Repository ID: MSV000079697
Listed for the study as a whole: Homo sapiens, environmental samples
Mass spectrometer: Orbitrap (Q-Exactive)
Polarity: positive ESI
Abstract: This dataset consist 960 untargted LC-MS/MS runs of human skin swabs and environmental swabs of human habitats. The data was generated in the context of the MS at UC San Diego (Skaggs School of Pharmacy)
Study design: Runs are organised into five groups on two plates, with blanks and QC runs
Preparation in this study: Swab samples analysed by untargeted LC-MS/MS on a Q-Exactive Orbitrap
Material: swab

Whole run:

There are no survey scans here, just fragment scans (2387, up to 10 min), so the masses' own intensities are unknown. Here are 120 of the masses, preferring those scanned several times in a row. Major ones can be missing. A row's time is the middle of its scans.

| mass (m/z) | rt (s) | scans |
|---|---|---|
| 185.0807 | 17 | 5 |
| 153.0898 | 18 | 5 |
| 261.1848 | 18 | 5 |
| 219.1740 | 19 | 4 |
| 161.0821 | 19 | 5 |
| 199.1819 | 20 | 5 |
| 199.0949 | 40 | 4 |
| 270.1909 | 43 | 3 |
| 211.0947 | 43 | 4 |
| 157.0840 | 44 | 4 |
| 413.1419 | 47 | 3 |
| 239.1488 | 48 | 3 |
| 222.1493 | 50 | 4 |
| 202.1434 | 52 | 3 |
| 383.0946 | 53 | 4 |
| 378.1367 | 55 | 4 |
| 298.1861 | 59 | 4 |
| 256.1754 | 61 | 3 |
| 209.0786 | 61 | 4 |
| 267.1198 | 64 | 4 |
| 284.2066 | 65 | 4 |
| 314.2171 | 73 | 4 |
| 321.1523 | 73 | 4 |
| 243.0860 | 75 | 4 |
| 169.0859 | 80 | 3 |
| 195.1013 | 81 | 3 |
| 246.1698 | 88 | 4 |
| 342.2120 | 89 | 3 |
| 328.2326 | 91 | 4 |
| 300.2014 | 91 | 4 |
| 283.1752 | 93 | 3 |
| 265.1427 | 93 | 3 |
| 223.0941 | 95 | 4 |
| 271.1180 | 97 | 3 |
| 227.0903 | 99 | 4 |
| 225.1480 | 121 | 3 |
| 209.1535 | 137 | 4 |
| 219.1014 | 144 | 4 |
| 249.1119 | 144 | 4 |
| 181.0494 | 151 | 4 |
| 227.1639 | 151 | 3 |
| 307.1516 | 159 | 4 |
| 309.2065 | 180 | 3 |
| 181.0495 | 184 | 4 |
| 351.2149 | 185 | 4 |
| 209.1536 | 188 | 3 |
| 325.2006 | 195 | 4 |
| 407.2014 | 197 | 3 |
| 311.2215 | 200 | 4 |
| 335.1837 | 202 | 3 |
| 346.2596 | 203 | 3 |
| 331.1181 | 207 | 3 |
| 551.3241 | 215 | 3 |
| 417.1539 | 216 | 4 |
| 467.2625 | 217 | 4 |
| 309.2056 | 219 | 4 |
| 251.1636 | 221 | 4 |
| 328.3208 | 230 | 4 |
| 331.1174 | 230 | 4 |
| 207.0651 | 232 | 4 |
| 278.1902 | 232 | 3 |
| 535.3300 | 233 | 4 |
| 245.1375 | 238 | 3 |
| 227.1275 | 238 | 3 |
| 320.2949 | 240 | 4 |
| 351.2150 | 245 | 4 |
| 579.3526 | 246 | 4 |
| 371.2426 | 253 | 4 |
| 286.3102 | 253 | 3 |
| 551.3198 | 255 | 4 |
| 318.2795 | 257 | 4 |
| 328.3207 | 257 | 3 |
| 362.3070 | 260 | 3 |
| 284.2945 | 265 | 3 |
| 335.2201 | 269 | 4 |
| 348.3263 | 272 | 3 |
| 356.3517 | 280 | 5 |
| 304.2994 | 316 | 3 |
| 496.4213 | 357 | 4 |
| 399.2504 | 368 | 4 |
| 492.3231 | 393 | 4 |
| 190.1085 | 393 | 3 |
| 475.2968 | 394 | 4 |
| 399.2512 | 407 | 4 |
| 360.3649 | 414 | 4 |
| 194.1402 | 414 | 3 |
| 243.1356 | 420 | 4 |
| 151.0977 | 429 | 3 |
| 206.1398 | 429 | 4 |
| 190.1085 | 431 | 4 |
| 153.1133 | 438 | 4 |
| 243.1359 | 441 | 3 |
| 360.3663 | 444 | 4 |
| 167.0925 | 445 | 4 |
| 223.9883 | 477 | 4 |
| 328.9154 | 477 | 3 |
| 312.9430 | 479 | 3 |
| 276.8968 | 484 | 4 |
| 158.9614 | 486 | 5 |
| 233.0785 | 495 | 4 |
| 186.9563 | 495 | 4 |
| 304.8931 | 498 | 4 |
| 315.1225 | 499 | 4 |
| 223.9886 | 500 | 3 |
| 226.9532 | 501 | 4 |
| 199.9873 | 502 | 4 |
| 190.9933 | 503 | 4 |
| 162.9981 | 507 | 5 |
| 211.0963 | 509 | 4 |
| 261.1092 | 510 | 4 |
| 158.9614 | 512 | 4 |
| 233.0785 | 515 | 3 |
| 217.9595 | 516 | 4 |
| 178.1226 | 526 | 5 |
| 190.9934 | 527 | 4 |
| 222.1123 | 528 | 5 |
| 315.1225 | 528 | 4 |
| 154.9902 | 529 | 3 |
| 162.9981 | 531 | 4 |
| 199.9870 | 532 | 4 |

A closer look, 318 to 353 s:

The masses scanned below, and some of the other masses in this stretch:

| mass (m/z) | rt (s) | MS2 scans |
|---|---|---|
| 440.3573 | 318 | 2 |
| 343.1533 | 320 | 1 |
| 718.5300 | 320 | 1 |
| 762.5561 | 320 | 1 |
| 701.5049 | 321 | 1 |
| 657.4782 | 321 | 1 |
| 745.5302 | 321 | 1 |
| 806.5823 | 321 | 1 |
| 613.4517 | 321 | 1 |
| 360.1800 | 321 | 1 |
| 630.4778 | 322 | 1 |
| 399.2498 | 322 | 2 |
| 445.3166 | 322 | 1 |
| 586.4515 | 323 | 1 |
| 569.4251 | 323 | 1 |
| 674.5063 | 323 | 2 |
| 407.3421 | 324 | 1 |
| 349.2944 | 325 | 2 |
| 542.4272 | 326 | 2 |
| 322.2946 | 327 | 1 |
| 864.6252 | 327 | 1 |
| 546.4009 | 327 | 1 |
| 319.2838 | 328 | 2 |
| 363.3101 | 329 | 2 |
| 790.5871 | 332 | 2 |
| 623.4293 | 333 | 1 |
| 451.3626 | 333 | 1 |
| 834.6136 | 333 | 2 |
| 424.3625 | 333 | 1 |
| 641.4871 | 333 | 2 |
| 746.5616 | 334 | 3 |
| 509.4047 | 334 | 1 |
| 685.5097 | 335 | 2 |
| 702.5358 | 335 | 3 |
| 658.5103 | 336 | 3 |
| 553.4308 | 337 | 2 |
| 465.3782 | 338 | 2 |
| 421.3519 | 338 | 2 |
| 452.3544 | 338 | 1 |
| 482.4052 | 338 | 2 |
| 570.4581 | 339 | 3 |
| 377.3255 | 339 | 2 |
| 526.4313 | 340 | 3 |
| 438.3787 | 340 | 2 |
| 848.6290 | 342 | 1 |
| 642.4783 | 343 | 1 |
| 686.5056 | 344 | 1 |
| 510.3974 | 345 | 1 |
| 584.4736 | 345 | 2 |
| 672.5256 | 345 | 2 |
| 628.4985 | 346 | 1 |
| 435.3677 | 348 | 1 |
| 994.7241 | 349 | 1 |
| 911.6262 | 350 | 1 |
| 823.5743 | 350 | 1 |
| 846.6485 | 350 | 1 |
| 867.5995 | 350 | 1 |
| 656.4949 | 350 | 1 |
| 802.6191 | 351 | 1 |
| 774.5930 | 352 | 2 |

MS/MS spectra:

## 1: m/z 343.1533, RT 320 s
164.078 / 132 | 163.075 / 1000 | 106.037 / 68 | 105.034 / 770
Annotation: [M+H]+ of C20H22O5; best candidate, uncertain: Di(propylene glycol) dibenzoate, CC(COCC(C)OC(=O)c1ccccc1)OC(=O)c1ccccc1. Likely class: Benzene and substituted derivatives.
Chance of each structure for C20H22O5 [M+H]+:
Di(propylene glycol) dibenzoate, CC(COCC(C)OC(=O)c1ccccc1)OC(=O)c1ccccc1 (0.61)
2-(2-benzoyloxypropoxy)propyl benzoate, CC(COC(=O)c1ccccc1)OCC(C)OC(=O)c1ccccc1 (0.11)
3-(3-benzoyloxypropoxy)propyl benzoate, O=C(OCCCOCCCOC(=O)c1ccccc1)c1ccccc1 (0.10)
2-(1-benzoyloxypropan-2-yloxy)propyl benzoate, CC(COC(=O)c1ccccc1)OC(C)COC(=O)c1ccccc1 (0.09)
none of these (0.09)
Assigned peaks:
163.075 C10H11O2+
105.034 C7H5O+

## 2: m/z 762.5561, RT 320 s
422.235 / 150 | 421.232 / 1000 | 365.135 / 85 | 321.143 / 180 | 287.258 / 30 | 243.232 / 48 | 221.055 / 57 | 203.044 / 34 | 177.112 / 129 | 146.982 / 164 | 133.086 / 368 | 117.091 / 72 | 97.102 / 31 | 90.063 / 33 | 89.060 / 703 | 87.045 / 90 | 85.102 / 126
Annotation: Tentative composition C37H80NO14+. Likely class: Organooxygen compounds.
Assigned peaks:
243.232 C15H31O2+
177.112 C8H17O4+
133.086 C6H13O3+
117.091 C6H13O2+
89.060 C4H9O2+
87.045 C4H7O2+
85.102 C6H13+

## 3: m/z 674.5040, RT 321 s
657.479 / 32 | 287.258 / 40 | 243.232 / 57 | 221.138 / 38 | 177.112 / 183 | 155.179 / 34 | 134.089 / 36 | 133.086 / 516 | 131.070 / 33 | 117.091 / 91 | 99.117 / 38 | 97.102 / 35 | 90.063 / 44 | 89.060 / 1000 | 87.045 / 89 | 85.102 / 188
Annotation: Tentatively CCCCCCCCCCCOCCOCCOCCOCCOCCOCCOCCOCCOCCOCCOCCO or a related isomer (C33H68O12, [M+NH4]+). Likely class: Organooxygen compounds.
Assigned peaks:
243.232 C15H31O2+
177.112 C8H17O4+
133.086 C6H13O3+
117.091 C6H13O2+
89.060 C4H9O2+
87.045 C4H7O2+
85.102 C6H13+

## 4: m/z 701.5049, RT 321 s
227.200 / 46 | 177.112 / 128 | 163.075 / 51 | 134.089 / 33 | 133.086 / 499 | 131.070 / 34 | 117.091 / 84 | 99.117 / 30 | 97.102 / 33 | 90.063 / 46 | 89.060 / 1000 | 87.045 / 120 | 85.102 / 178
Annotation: Composition C35H73O13+; not identified further.
Assigned peaks:
227.200 C14H27O2+
177.112 C8H17O4+
163.075 C10H11O2+
133.086 C6H13O3+
117.091 C6H13O2+
89.060 C4H9O2+
87.045 C4H7O2+
85.102 C6H13+

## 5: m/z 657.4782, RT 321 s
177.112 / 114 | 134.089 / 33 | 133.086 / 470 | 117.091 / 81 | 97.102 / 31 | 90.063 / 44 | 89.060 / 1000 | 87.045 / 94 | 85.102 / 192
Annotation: Elutes with scan 3, and together they fit one molecule, C33H68O12, as [M+NH4]+ there and [M+H]+ here. Tentatively CCCCCCCCCCCOCCOCCOCCOCCOCCOCCOCCOCCOCCOCCOCCO or a related isomer (C33H68O12, [M+H]+). Likely class: Organooxygen compounds.
Assigned peaks:
177.112 C8H17O4+
133.086 C6H13O3+
117.091 C6H13O2+
89.060 C4H9O2+
87.045 C4H7O2+
85.102 C6H13+

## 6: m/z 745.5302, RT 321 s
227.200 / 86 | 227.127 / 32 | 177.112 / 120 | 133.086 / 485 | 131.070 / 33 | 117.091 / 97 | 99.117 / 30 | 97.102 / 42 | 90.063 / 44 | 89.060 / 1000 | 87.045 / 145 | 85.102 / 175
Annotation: Tentative composition C37H77O14+. Likely class: Organooxygen compounds.
Assigned peaks:
227.200 C14H27O2+
177.112 C8H17O4+
133.086 C6H13O3+
117.091 C6H13O2+
97.102 C7H13+
89.060 C4H9O2+
87.045 C4H7O2+
85.102 C6H13+

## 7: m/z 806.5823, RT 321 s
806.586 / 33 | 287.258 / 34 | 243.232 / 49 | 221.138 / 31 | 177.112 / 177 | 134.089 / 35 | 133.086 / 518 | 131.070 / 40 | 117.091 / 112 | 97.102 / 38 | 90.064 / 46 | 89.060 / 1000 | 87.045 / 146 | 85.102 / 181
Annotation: Tentatively CCCCCCCCCCCOCCOCCOCCOCCOCCOCCOCCOCCOCCOCCOCCOCCOCCOCCO or a related isomer (C39H80O15, [M+NH4]+).
Assigned peaks:
806.586 C39H84NO15+ (precursor)
243.232 C15H31O2+
177.112 C8H17O4+
133.086 C6H13O3+
117.091 C6H13O2+
89.060 C4H9O2+
87.045 C4H7O2+
85.102 C6H13+

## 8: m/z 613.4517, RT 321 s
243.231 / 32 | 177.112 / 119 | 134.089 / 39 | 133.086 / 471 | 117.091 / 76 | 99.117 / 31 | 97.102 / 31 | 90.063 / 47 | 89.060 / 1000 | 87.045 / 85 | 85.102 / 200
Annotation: Tentatively CCCCCCCCCCCOCCOCCOCCOCCOCCOCCOCCOCCOCCOCCO or a related isomer (C31H64O11, [M+H]+).
Assigned peaks:
177.112 C8H17O4+
133.086 C6H13O3+
117.091 C6H13O2+
89.060 C4H9O2+
87.045 C4H7O2+
85.102 C6H13+

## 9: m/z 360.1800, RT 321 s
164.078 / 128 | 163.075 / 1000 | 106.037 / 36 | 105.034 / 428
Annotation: Appears at about the same time as scan 1, and the two masses fit one molecule, C20H22O5, as [M+H]+ there and [M+NH4]+ here. [M+NH4]+ of C20H22O5; best candidate, uncertain: Di(propylene glycol) dibenzoate, CC(COCC(C)OC(=O)c1ccccc1)OC(=O)c1ccccc1. Likely class: Benzene and substituted derivatives.
Chance of each structure for C20H22O5 [M+NH4]+:
Di(propylene glycol) dibenzoate, CC(COCC(C)OC(=O)c1ccccc1)OC(=O)c1ccccc1 (0.63)
2-(2-benzoyloxypropoxy)propyl benzoate, CC(COC(=O)c1ccccc1)OCC(C)OC(=O)c1ccccc1 (0.14)
2-(1-benzoyloxypropan-2-yloxy)propyl benzoate, CC(COC(=O)c1ccccc1)OC(C)COC(=O)c1ccccc1 (0.06)
3-(3-benzoyloxypropoxy)propyl benzoate, O=C(OCCCOCCCOC(=O)c1ccccc1)c1ccccc1 (0.04)
none of these (0.13)
Assigned peaks:
163.075 C10H11O2+
105.034 C7H5O+

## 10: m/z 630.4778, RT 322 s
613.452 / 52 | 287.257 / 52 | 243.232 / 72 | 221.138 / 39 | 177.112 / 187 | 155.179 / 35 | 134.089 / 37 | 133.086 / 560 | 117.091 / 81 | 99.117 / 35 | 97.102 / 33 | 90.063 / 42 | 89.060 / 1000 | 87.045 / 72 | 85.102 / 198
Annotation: Elutes with scan 8, and the two masses fit one molecule, C31H64O11, as [M+H]+ there and [M+NH4]+ here. Tentatively CCCCCCCCCCCOCCOCCOCCOCCOCCOCCOCCOCCOCCOCCO or a related isomer (C31H64O11, [M+NH4]+). Likely class: Organooxygen compounds.
Assigned peaks:
613.452 C31H65O11+
287.257 C17H35O3+
243.232 C15H31O2+
177.112 C8H17O4+
133.086 C6H13O3+
117.091 C6H13O2+
89.060 C4H9O2+
87.045 C4H7O2+
85.102 C6H13+

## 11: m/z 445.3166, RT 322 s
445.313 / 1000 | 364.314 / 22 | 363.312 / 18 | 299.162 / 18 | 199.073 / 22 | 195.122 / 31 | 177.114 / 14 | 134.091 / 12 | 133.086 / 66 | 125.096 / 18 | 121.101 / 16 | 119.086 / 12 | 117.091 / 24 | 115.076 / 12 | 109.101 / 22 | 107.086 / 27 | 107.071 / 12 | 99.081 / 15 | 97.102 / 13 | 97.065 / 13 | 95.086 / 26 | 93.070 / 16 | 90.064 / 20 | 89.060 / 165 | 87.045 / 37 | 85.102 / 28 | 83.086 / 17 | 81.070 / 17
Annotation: Ranked ion formulas (unconfirmed): C24H45O7+ 0.53. Top candidate: [M+H]+ of C24H44O7. If C24H45O7+: peaks explained: 363.312 C20H43O5+, 195.122 C8H19O5+, 125.096 C8H13O+, 121.101 C9H13+, 119.086 C9H11+, 117.091 C6H13O2+, 115.076 C6H11O2+, 109.101 C8H13+, 107.086 C8H11+, 107.071 C4H11O3+, 99.081 C6H11O+, 97.102 C7H13+, 97.065 C6H9O+, 95.086 C7H11+, 93.070 C7H9+, 87.045 C4H7O2+, 85.102 C6H13+, 83.086 C6H11+, 81.070 C6H9+.

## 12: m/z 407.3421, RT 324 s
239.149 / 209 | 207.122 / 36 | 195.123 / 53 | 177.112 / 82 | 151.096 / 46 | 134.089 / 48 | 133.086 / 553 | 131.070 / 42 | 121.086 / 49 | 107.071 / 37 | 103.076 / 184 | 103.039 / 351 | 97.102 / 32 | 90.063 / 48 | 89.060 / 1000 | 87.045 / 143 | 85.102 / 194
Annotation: Small ions: 133.086 C6H13O3+, 103.076 C5H11O2+, 103.039 C4H7O3+, 89.060 C4H9O2+, 87.045 C4H7O2+, 85.102 C6H13+.

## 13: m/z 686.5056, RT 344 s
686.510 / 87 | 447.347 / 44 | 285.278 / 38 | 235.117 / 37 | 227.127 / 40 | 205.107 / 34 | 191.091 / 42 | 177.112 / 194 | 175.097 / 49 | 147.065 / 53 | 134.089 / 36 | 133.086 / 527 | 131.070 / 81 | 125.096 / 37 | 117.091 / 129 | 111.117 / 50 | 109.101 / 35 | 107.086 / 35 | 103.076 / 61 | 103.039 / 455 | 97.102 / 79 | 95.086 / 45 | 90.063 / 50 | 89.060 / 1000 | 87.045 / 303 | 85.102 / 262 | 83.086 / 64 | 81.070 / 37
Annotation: Ion C34H72NO12+, likely [M+NH4]+ of C34H68O12; structure open.
Chance of each structure for C34H68O12 [M+NH4]+:
CCCCCCCCCCCCCCOCCOCCOCCOCCOCCOCCOCCOCCOCCOCC(=O)O (0.43)
none of these (0.57)
Assigned peaks:
686.510 C34H72NO12+ (precursor)
227.127 C12H19O4+
191.091 C8H15O5+
177.112 C8H17O4+
175.097 C8H15O4+
147.065 C6H11O4+
133.086 C6H13O3+
131.070 C6H11O3+
117.091 C6H13O2+
111.117 C8H15+
103.076 C5H11O2+
103.039 C4H7O3+
97.102 C7H13+
95.086 C7H11+
89.060 C4H9O2+
87.045 C4H7O2+
85.102 C6H13+
83.086 C6H11+

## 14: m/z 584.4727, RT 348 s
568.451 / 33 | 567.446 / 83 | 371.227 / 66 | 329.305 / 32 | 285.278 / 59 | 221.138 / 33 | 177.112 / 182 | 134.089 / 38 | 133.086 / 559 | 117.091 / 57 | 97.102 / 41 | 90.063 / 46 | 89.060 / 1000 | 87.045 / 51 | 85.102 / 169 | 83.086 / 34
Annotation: Tentatively CCCCCCCCCCCCCCOCCOCCOCCOCCOCCOCCOCCOCCO or a related isomer (C30H62O9, [M+NH4]+). Likely class: Organooxygen compounds.
Assigned peaks:
567.446 C30H63O9+
371.227 C16H35O9+
285.278 C18H37O2+
177.112 C8H17O4+
133.086 C6H13O3+
117.091 C6H13O2+
97.102 C7H13+
89.060 C4H9O2+
87.045 C4H7O2+
85.102 C6H13+

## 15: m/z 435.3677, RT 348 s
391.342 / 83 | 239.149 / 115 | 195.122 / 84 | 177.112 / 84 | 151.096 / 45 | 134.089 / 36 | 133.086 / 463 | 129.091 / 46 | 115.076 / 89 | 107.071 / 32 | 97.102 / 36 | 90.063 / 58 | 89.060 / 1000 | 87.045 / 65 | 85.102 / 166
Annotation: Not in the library, but it fragments like Laureth-5 (CCCCCCCCCCCCOCCOCCOCCOCCOCCO) offset by +28.0313 = +C2H4. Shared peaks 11, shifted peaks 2. Formula C24H50O6, [M+H]+. The formula is firmer than the structure.
Assigned peaks:
239.149 C10H23O6+
195.122 C8H19O5+
151.096 C6H15O4+
115.076 C6H11O2+
97.102 C7H13+
87.045 C4H7O2+
85.102 C6H13+

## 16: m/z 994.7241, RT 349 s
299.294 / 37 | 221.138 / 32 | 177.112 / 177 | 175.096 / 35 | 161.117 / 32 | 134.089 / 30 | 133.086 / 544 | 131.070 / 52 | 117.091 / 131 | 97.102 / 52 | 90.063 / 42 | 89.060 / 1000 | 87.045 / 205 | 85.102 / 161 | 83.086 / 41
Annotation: Ion C49H104NO18+, likely [M+NH4]+ of C49H100O18; structure open.
Chance of each structure for C49H100O18 [M+NH4]+:
CCCCCCCCCCCCCCCOCCOCCOCCOCCOCCOCCOCCOCCOCCOCCOCCOCCOCCOCCOCCOCCOCCO (0.44)
none of these (0.56)
Assigned peaks:
177.112 C8H17O4+
133.086 C6H13O3+
131.070 C6H11O3+
117.091 C6H13O2+
97.102 C7H13+
89.060 C4H9O2+
87.045 C4H7O2+
85.102 C6H13+
83.086 C6H11+

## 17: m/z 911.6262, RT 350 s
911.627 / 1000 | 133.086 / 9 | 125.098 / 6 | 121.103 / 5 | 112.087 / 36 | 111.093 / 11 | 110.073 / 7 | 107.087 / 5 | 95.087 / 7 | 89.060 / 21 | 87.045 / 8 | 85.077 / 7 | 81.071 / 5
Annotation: Composition C45H92NaO16+; not identified further. This ion alone may not settle the call.

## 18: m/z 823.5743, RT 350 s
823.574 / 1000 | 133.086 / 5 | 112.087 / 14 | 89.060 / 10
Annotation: Ion C41H84NaO14+, likely [M+Na]+ of C41H84O14; structure open. This ion alone may not settle the call.
Assigned peaks:
823.574 C41H84NaO14+ (precursor)
133.086 C6H13O3+
89.060 C4H9O2+

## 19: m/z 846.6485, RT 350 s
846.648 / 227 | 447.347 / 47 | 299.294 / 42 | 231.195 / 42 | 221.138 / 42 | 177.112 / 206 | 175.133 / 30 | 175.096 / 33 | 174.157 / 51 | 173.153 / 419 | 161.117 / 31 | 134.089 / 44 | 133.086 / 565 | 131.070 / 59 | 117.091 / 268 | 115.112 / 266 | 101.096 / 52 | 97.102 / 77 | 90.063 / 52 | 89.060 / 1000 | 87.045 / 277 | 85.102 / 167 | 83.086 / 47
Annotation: Ion C43H92NO14+, likely [M+NH4]+ of C43H88O14; structure open. Likely class: Organooxygen compounds.
Chance of each structure for C43H88O14 [M+NH4]+:
CCCCOC(C)COC(C)COC(C)COC(C)COC(C)COC(C)COC(C)COC(C)COC(C)COC(C)COC(C)COC(C)COC(C)CO (0.05)
CCCCOCC(C)OCC(C)OCC(C)OCC(C)OCC(C)OCC(C)OCC(C)OCC(C)OCC(C)OCC(C)OCC(C)OCC(C)OCC(C)O (in silico) (0.04)
CCCCOCCCOCCCOCCCOCCCOCCCOCCCOCCCOCCCOCCCOCCCOCCCOCCCOCCCO (0.03)
none of these (0.88)
Assigned peaks:
846.648 C43H92NO14+ (precursor)
447.347 C28H47O4+
299.294 C19H39O2+
231.195 C13H27O3+
221.138 C10H21O5+
177.112 C8H17O4+
173.153 C10H21O2+
133.086 C6H13O3+
131.070 C6H11O3+
117.091 C6H13O2+
115.112 C7H15O+
101.096 C6H13O+
97.102 C7H13+
89.060 C4H9O2+
87.045 C4H7O2+
85.102 C6H13+
83.086 C6H11+

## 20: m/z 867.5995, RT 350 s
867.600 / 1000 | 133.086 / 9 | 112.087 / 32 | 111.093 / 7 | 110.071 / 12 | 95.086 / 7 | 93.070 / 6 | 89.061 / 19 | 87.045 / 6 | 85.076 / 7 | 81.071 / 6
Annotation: Composition C43H88NaO15+; not identified further. This ion alone may not settle the call.

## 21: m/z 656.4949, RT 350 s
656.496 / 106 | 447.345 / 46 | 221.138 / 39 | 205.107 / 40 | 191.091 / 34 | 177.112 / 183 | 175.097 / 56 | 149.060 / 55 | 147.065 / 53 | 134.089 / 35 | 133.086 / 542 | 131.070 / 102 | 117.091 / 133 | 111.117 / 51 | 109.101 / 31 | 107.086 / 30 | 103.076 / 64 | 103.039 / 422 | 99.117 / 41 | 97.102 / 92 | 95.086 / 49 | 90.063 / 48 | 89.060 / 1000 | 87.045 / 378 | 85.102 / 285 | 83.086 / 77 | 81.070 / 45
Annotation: Ion C33H70NO11+, likely [M+NH4]+ of C33H66O11; structure open. This scan alone may not settle the call.
Chance of each structure for C33H66O11 [M+NH4]+:
CCCCCCCCCCCCCCCOCCOCCOCCOCCOCCOCCOCCOCCOCC(=O)O (0.25)
none of these (0.75)
Assigned peaks:
656.496 C33H70NO11+ (precursor)
177.112 C8H17O4+
175.097 C8H15O4+
149.060 C9H9O2+
147.065 C6H11O4+
133.086 C6H13O3+
131.070 C6H11O3+
117.091 C6H13O2+
111.117 C8H15+
103.076 C5H11O2+
103.039 C4H7O3+
99.117 C7H15+
97.102 C7H13+
95.086 C7H11+
89.060 C4H9O2+
87.045 C4H7O2+
85.102 C6H13+
83.086 C6H11+
81.070 C6H9+

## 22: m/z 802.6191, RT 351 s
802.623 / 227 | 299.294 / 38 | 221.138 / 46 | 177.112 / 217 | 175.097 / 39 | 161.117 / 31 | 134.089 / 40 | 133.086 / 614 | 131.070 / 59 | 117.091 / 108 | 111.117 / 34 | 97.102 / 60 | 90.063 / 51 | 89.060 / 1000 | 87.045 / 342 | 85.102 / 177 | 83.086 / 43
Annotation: Small ions: 133.086 C6H13O3+, 131.070 C6H11O3+, 117.091 C6H13O2+, 97.102 C7H13+, 89.060 C4H9O2+, 87.045 C4H7O2+, 85.102 C6H13+.

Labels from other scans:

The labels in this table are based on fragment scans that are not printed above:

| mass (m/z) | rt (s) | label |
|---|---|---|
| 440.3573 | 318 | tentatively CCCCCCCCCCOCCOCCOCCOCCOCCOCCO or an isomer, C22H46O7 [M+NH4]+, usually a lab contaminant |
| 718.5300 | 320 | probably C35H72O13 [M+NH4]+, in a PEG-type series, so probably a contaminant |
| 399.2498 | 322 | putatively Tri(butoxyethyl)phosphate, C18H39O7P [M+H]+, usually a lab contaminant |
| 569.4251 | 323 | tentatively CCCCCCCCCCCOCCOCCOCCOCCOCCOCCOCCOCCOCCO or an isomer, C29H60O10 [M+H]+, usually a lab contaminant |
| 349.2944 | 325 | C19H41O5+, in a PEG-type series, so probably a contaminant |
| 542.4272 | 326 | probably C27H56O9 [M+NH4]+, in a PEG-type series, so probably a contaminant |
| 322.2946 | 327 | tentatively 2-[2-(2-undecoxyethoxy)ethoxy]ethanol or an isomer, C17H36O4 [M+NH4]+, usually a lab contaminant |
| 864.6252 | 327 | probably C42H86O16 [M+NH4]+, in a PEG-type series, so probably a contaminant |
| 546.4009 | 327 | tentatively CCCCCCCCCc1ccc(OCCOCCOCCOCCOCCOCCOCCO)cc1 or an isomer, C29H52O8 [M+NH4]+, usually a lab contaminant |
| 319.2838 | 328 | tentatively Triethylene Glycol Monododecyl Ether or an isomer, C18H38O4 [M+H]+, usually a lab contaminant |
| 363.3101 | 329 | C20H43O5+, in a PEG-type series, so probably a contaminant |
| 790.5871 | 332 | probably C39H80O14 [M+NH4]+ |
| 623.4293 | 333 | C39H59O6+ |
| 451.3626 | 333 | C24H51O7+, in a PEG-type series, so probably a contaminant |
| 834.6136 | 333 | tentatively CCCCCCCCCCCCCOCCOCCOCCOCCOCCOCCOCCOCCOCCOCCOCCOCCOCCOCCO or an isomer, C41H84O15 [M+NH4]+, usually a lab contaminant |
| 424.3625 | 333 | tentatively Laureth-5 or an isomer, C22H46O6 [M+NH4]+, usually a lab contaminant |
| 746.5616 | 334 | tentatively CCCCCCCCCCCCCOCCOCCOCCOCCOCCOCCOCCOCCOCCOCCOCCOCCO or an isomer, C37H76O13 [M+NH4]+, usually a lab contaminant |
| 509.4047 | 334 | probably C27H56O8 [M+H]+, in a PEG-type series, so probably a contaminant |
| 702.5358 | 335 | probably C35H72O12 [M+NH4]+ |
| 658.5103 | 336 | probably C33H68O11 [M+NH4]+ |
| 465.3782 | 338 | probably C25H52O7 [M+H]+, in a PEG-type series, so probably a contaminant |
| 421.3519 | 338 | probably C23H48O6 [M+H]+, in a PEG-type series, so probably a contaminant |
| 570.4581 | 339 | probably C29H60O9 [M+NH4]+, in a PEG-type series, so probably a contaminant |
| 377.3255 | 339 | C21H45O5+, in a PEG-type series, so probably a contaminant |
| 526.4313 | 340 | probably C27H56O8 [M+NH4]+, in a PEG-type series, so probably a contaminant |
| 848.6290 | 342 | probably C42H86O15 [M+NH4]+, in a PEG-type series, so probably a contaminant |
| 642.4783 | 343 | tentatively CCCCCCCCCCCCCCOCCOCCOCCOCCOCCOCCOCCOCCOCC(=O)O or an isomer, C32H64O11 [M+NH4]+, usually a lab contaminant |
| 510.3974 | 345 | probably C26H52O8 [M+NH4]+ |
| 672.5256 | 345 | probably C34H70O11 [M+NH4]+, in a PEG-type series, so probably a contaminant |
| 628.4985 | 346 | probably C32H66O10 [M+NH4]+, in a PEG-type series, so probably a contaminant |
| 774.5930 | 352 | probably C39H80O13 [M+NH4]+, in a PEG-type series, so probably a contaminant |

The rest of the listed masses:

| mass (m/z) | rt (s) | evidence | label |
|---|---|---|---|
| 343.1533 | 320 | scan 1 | tentatively Di(propylene glycol) dibenzoate, C20H22O5 [M+H]+, usually a lab contaminant |
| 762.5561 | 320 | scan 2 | tentatively C37H80NO14+, in a PEG-type series, so probably a contaminant |
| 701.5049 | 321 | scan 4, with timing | probably [M+H]+ of the molecule that gives 718.5300 (C35H72O13), in a PEG-type series, so probably a contaminant |
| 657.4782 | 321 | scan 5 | tentatively CCCCCCCCCCCOCCOCCOCCOCCOCCOCCOCCOCCOCCOCCOCCO or an isomer, C33H68O12 [M+H]+, usually a lab contaminant |
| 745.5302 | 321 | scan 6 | tentatively C37H77O14+, in a PEG-type series, so probably a contaminant |
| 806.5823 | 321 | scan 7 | tentatively CCCCCCCCCCCOCCOCCOCCOCCOCCOCCOCCOCCOCCOCCOCCOCCOCCOCCO or an isomer, C39H80O15 [M+NH4]+, usually a lab contaminant |
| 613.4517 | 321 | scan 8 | tentatively CCCCCCCCCCCOCCOCCOCCOCCOCCOCCOCCOCCOCCOCCO or an isomer, C31H64O11 [M+H]+, usually a lab contaminant |
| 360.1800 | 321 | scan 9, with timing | probably [M+NH4]+ of the molecule that gives 343.1533 (tentatively Di(propylene glycol) dibenzoate), usually a lab contaminant |
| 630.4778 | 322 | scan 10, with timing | probably [M+NH4]+ of the molecule that gives 613.4517 (tentatively CCCCCCCCCCCOCCOCCOCCOCCOCCOCCOCCOCCOCCOCCO or an isomer), usually a lab contaminant |
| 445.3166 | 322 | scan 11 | unknown |
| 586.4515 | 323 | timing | probably [M+NH4]+ of the molecule that gives 569.4251 (tentatively CCCCCCCCCCCOCCOCCOCCOCCOCCOCCOCCOCCOCCO or an isomer), usually a lab contaminant |
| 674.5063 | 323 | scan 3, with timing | probably [M+NH4]+ of the molecule that gives 657.4782 (C33H68O12), usually a lab contaminant |
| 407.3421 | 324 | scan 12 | unknown |
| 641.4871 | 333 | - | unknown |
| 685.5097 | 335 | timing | probably [M+H]+ of the molecule that gives 702.5358 (C35H72O12) |
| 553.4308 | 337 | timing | probably [M+H]+ of the molecule that gives 570.4581 (C29H60O9), in a PEG-type series, so probably a contaminant |
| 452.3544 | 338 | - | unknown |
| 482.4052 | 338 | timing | probably [M+NH4]+ of the molecule that gives 465.3782 (C25H52O7), in a PEG-type series, so probably a contaminant |
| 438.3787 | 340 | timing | probably [M+NH4]+ of the molecule that gives 421.3519 (C23H48O6), in a PEG-type series, so probably a contaminant |
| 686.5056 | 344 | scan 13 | probably C34H68O12 [M+NH4]+ |
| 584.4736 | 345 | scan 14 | tentatively CCCCCCCCCCCCCCOCCOCCOCCOCCOCCOCCOCCOCCO or an isomer, C30H62O9 [M+NH4]+, usually a lab contaminant |
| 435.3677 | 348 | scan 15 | probably C24H50O6 [M+H]+ |
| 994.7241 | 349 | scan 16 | probably C49H100O18 [M+NH4]+, in a PEG-type series, so probably a contaminant |
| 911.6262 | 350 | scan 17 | probably C45H92NaO16+ |
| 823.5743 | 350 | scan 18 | probably C41H84O14 [M+Na]+ |
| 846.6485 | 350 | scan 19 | probably C43H88O14 [M+NH4]+, in a PEG-type series, so probably a contaminant |
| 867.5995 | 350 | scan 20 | probably C43H88NaO15+ |
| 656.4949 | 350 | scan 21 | probably C33H66O11 [M+NH4]+ |
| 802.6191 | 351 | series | likely an ethoxylated polymer, one of a series 44.026 Da apart in neutral mass |

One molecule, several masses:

- At 320 s, 2 masses probably come from one molecule, tentatively Di(propylene glycol) dibenzoate (C20H22O5), usually a lab contaminant: 343.1533 [M+H]+ and 360.1800 [M+NH4]+.
- At 320 s, 2 masses probably come from one molecule, C35H72O13, in a PEG-type series, so probably a contaminant: 718.5300 [M+NH4]+ and 701.5049 [M+H]+.
- At 321 s, 2 masses probably come from one molecule, tentatively CCCCCCCCCCCOCCOCCOCCOCCOCCOCCOCCOCCOCCOCCOCCO or an isomer (C33H68O12), usually a lab contaminant: 657.4782 [M+H]+ and 674.5063 [M+NH4]+.
- At 321 s, 2 masses probably come from one molecule, tentatively CCCCCCCCCCCOCCOCCOCCOCCOCCOCCOCCOCCOCCOCCO or an isomer (C31H64O11), usually a lab contaminant: 613.4517 [M+H]+ and 630.4778 [M+NH4]+.
- At 323 s, 2 masses probably come from one molecule, tentatively CCCCCCCCCCCOCCOCCOCCOCCOCCOCCOCCOCCOCCO or an isomer (C29H60O10), usually a lab contaminant: 569.4251 [M+H]+ and 586.4515 [M+NH4]+.
- At 335 s, 2 masses probably come from one molecule, C35H72O12: 702.5358 [M+NH4]+ and 685.5097 [M+H]+.
- At 338 s, 2 masses probably come from one molecule, C25H52O7, in a PEG-type series, so probably a contaminant: 465.3782 [M+H]+ and 482.4052 [M+NH4]+.
- At 338 s, 2 masses probably come from one molecule, C23H48O6, in a PEG-type series, so probably a contaminant: 421.3519 [M+H]+ and 438.3787 [M+NH4]+.
- At 339 s, 2 masses probably come from one molecule, C29H60O9, in a PEG-type series, so probably a contaminant: 570.4581 [M+NH4]+ and 553.4308 [M+H]+.